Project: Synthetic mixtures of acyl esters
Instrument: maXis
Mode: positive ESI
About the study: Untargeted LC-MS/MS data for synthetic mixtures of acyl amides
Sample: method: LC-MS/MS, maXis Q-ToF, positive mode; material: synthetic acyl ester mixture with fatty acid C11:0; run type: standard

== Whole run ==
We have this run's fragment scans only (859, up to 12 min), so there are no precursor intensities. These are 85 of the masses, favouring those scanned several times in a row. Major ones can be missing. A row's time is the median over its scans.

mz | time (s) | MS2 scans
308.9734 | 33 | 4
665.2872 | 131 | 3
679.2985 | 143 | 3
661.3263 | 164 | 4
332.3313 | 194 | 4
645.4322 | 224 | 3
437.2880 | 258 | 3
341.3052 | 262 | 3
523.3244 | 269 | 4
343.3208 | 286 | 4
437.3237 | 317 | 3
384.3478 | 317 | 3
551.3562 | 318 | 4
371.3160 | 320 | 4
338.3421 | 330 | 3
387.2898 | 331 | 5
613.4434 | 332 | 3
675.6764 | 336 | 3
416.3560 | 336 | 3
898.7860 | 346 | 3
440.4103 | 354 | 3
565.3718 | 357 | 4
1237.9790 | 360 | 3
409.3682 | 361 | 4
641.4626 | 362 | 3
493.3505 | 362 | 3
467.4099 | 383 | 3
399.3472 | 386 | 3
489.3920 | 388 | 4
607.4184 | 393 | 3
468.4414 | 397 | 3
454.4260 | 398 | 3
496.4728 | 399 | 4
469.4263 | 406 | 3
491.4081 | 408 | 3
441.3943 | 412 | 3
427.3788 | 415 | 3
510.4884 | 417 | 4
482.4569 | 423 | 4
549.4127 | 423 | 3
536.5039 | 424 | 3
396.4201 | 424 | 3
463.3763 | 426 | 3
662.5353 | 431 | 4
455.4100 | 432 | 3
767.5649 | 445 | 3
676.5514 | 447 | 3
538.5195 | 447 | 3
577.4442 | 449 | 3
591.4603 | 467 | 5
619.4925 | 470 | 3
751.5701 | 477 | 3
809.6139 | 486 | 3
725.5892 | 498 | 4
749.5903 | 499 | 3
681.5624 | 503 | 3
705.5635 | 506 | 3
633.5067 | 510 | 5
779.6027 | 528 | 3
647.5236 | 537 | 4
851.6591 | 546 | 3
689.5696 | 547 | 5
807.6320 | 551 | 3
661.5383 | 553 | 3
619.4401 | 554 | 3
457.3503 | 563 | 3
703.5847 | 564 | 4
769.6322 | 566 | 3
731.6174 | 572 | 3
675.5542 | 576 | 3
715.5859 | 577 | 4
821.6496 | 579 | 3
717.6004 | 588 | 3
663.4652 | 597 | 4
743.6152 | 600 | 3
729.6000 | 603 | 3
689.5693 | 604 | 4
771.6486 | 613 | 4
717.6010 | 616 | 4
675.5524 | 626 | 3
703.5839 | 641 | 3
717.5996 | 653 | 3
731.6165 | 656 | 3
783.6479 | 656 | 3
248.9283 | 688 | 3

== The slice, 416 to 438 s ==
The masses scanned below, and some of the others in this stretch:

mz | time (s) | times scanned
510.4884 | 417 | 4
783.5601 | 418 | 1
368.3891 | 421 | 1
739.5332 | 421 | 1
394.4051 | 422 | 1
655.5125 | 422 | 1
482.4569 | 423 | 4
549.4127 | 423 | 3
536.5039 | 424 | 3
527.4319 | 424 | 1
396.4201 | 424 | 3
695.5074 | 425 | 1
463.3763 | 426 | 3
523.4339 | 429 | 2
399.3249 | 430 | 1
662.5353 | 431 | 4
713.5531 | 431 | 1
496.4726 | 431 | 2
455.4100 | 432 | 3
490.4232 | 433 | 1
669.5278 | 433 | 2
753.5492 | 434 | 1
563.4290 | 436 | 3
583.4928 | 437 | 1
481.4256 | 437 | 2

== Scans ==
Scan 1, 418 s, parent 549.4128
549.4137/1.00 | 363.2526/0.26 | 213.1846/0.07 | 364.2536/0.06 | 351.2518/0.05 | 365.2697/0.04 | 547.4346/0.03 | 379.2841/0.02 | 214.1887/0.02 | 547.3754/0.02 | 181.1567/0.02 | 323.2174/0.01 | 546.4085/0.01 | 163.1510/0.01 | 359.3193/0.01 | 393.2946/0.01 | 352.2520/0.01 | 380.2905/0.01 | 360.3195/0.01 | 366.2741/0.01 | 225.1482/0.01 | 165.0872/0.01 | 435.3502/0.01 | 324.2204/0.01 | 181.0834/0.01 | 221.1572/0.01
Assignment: The ion is C31H58NaO6+. This scan alone may not settle the call.

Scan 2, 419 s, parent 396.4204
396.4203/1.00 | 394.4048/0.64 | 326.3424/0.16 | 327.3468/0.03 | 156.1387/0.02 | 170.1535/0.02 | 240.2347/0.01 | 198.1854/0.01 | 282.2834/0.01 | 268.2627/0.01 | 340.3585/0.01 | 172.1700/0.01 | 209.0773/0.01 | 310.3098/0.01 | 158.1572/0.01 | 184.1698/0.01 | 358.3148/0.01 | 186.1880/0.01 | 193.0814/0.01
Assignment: Likely formula C26H53NO ([M+H]+, ion C26H54NO+).

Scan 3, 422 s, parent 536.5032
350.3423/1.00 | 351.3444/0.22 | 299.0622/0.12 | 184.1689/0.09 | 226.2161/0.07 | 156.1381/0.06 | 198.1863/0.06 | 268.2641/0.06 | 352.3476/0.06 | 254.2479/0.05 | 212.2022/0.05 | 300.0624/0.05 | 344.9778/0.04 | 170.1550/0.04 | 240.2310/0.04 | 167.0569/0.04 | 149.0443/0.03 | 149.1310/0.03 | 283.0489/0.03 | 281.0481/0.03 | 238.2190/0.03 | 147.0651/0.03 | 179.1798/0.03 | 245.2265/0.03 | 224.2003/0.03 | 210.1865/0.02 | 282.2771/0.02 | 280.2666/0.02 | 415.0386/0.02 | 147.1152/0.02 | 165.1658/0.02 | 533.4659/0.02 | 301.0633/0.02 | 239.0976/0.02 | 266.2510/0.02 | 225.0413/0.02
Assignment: Low-mass fragments fit 156.1381 C9H18NO+. Formula candidates: C34H66NO3+, score 0.36. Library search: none.

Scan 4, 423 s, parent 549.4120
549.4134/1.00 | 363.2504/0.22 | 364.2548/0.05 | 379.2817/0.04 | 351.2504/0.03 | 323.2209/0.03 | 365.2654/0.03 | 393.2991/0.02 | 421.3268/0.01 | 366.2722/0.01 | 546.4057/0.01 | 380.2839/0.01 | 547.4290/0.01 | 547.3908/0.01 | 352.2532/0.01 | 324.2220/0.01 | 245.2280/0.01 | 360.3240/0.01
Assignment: Likely formula C31H58O6 ([M+Na]+, ion C31H58NaO6+). Class: Glycerolipids. This scan alone may not settle the call.
Assigned peaks:
- 323.2209 C19H31O4+
- 351.2504 C19H36NaO4+ (C12H22O2 lost)
- 363.2504 C20H36NaO4+ (C11H22O2 lost)
- 365.2654 C20H38NaO4+ (C11H20O2 lost)
- 379.2817 C21H40NaO4+ (C10H18O2 lost)
- 549.4134 C31H58NaO6+ (precursor)

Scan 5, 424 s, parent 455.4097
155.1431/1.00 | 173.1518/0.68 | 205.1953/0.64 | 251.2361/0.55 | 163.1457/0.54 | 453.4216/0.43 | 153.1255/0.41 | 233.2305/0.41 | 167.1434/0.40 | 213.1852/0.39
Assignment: [M+H]+ of C28H54O4; a weak lead is CCCCCCCCCCCCC(=O)OC(CCCCCCCCCCCC)CC(=O)O or something close to it. Class: Fatty Acyls.
Assigned peaks:
- 155.1431 C10H19O+
- 167.1434 C11H19O+
- 205.1953 C15H25+
- 213.1852 C13H25O2+
- 251.2361 C17H31O+

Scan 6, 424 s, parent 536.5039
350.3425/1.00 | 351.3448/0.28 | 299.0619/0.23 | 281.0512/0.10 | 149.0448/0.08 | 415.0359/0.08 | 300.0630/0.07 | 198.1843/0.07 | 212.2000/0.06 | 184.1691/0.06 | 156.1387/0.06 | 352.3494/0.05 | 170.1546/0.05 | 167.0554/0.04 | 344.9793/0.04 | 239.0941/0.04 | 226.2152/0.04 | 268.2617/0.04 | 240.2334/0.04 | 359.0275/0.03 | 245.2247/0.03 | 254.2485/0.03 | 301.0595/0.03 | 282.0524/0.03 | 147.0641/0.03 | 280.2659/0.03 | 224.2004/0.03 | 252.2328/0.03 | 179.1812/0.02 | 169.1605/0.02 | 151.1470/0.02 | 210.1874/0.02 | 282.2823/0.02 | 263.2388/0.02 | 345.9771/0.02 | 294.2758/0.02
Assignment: Low-mass fragments fit 170.1546 C10H20NO+, 156.1387 C9H18NO+, 149.0448 C5H9O5+. Formula: undetermined. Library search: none.

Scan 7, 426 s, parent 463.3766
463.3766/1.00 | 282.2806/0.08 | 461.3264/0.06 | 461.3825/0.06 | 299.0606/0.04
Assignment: Tentative composition C27H52NaO4+. Another ion of the same compound would help confirm this.

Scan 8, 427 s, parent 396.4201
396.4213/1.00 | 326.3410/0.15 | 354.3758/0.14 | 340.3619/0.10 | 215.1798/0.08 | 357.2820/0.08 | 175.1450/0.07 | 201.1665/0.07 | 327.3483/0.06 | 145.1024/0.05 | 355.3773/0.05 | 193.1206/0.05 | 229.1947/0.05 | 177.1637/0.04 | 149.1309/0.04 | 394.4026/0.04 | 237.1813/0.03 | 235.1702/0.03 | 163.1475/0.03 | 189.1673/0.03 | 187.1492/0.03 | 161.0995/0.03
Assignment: Tentative composition C26H54NO+.

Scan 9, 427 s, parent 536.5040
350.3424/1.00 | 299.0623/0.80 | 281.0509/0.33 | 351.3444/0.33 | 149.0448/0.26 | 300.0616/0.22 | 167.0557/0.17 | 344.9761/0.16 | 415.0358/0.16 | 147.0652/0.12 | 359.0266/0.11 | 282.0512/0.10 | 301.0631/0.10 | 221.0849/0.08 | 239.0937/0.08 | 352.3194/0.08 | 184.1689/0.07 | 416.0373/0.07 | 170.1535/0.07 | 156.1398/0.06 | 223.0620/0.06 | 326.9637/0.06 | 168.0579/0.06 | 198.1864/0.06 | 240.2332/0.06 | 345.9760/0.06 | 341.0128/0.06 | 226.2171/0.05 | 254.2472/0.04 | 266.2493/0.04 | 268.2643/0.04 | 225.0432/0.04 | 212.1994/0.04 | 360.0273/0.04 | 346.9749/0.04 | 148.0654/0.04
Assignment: Low-mass fragments fit 149.0448 C5H9O5+, 147.0652 C6H11O4+. Formula: undetermined. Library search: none.

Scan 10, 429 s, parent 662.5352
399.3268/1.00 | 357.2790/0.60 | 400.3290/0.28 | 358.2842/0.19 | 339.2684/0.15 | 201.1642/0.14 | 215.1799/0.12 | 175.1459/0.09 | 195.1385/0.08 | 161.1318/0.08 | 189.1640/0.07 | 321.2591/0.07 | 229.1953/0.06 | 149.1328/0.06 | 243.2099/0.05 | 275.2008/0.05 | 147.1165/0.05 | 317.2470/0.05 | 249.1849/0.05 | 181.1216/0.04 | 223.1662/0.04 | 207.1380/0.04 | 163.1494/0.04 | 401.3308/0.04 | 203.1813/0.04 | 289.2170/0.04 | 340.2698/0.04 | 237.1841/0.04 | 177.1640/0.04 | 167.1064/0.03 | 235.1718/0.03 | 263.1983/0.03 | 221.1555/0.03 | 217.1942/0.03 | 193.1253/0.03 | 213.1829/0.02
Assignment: Tentative composition C40H72NO6+.
Assigned peaks:
- 147.1165 C11H15+
- 149.1328 C11H17+
- 161.1318 C12H17+
- 181.1216 C11H17O2+
- 189.1640 C14H21+
- 195.1385 C12H19O2+
- 201.1642 C15H21+
- 207.1380 C13H19O2+
- 215.1799 C16H23+
- 229.1953 C17H25+
- 243.2099 C18H27+
- 249.1849 C16H25O2+
- 275.2008 C18H27O2+
- 317.2470 C21H33O2+
- 339.2684 C24H35O+
- 357.2790 C24H37O2+
- 399.3268 C27H43O2+

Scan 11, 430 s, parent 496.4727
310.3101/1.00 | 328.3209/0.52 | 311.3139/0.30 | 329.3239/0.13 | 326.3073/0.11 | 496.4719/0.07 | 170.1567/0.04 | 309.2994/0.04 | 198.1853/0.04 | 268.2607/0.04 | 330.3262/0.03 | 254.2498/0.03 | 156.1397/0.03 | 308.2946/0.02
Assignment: Likely formula C31H61NO3 ([M+H]+, ion C31H62NO3+). This scan alone may not settle the call.
Assigned peaks:
- 198.1853 C12H24NO+
- 310.3101 C20H40NO+ (C11H22O2 lost)
- 328.3209 C20H42NO2+ (C11H20O lost)
- 496.4719 C31H62NO3+ (precursor)

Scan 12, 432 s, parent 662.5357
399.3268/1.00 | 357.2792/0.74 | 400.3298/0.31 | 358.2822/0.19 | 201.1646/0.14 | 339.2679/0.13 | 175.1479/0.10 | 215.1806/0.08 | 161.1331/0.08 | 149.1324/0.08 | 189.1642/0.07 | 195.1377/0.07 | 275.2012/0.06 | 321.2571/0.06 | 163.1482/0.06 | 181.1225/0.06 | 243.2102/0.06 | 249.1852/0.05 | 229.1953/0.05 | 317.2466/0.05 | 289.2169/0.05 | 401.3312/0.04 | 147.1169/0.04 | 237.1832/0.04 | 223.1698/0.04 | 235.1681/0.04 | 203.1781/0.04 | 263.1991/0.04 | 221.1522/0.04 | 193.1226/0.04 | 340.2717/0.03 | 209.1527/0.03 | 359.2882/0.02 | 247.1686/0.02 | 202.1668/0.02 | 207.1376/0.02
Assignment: Tentative composition C40H72NO6+.
Assigned peaks:
- 147.1169 C11H15+
- 149.1324 C11H17+
- 161.1331 C12H17+
- 163.1482 C12H19+
- 175.1479 C13H19+
- 181.1225 C11H17O2+
- 189.1642 C14H21+
- 195.1377 C12H19O2+
- 201.1646 C15H21+
- 229.1953 C17H25+
- 243.2102 C18H27+
- 249.1852 C16H25O2+
- 275.2012 C18H27O2+
- 289.2169 C19H29O2+
- 317.2466 C21H33O2+
- 321.2571 C24H33+
- 339.2679 C24H35O+
- 357.2792 C24H37O2+
- 399.3268 C27H43O2+

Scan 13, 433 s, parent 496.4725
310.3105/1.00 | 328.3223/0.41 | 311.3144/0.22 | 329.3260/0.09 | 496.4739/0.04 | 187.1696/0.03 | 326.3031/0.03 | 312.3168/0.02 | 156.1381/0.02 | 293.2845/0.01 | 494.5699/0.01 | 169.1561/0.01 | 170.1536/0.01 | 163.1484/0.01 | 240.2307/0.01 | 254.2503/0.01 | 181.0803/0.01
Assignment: Likely formula C31H61NO3 ([M+H]+, ion C31H62NO3+).
Assigned peaks:
- 310.3105 C20H40NO+ (C11H22O2 lost)
- 328.3223 C20H42NO2+ (C11H20O lost)
- 496.4739 C31H62NO3+ (precursor)

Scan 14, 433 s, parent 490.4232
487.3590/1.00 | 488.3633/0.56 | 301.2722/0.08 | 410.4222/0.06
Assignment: Tentative composition C29H57NNaO3+. Another ion of the same compound would help confirm this. Much of the strong signal is not assigned to this ion.

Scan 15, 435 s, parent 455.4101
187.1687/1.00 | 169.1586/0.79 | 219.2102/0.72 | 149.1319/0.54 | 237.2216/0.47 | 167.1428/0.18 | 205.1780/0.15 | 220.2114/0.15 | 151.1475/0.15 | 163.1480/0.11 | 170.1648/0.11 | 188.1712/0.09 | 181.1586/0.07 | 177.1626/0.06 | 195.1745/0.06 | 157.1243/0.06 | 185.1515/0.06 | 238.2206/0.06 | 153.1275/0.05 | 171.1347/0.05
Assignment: Likely formula C28H54O4 ([M+H]+, ion C28H55O4+). Class: Fatty Acyls.
Assigned peaks:
- 149.1319 C11H17+
- 151.1475 C11H19+
- 153.1275 C10H17O+
- 163.1480 C12H19+
- 167.1428 C11H19O+
- 169.1586 C11H21O+
- 181.1586 C12H21O+
- 187.1687 C11H23O2+
- 195.1745 C13H23O+
- 219.2102 C16H27+
- 237.2216 C16H29O+

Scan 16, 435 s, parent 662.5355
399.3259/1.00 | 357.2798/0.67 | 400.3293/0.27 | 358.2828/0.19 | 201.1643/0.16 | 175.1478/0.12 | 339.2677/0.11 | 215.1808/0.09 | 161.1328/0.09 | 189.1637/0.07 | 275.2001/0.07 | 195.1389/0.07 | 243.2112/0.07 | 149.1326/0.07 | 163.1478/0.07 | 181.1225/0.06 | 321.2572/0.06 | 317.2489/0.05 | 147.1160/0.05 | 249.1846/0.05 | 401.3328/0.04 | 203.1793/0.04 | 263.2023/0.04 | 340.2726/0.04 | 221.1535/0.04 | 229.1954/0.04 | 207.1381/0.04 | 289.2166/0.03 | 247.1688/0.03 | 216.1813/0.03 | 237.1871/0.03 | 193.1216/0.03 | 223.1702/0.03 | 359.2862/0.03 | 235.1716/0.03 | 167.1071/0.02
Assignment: Tentative composition C40H72NO6+.
Assigned peaks:
- 147.1160 C11H15+
- 149.1326 C11H17+
- 161.1328 C12H17+
- 163.1478 C12H19+
- 175.1478 C13H19+
- 181.1225 C11H17O2+
- 189.1637 C14H21+
- 195.1389 C12H19O2+
- 201.1643 C15H21+
- 203.1793 C15H23+
- 243.2112 C18H27+
- 249.1846 C16H25O2+
- 275.2001 C18H27O2+
- 317.2489 C21H33O2+
- 321.2572 C24H33+
- 339.2677 C24H35O+
- 357.2798 C24H37O2+
- 399.3259 C27H43O2+

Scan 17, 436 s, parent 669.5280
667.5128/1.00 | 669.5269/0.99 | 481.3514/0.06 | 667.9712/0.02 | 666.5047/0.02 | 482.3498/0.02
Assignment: Reads as inorganic or metal-containing ion.

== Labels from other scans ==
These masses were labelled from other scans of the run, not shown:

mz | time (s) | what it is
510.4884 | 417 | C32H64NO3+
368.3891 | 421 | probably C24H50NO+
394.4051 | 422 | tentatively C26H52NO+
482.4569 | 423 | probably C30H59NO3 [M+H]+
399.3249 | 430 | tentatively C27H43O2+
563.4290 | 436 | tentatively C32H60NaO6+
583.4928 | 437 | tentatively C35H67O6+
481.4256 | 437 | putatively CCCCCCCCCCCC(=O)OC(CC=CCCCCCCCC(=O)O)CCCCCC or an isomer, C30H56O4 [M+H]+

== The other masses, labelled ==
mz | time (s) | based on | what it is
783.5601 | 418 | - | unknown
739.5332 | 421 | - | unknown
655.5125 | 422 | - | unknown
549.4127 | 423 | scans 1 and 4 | probably C31H58O6 [M+Na]+
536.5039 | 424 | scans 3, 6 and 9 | unknown
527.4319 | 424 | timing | probably [M+H]+ of the molecule that gives 549.4127 (C31H58O6)
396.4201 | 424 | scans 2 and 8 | probably C26H53NO [M+H]+
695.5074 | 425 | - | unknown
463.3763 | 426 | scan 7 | tentatively C27H52NaO4+
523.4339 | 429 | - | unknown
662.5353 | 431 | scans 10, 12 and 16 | tentatively C40H72NO6+
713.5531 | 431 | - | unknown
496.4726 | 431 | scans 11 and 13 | probably C31H61NO3 [M+H]+
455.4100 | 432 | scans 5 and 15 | tentatively CCCCCCCCCCCCC(=O)OC(CCCCCCCCCCCC)CC(=O)O or an isomer, C28H54O4 [M+H]+
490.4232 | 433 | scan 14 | tentatively C29H57NNaO3+ (the spectrum may be mixed)
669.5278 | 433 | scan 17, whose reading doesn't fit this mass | unknown
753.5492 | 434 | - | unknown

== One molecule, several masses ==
- At 423 s, 2 masses probably come from one molecule, C31H58O6: 549.4127 [M+Na]+ and 527.4319 [M+H]+.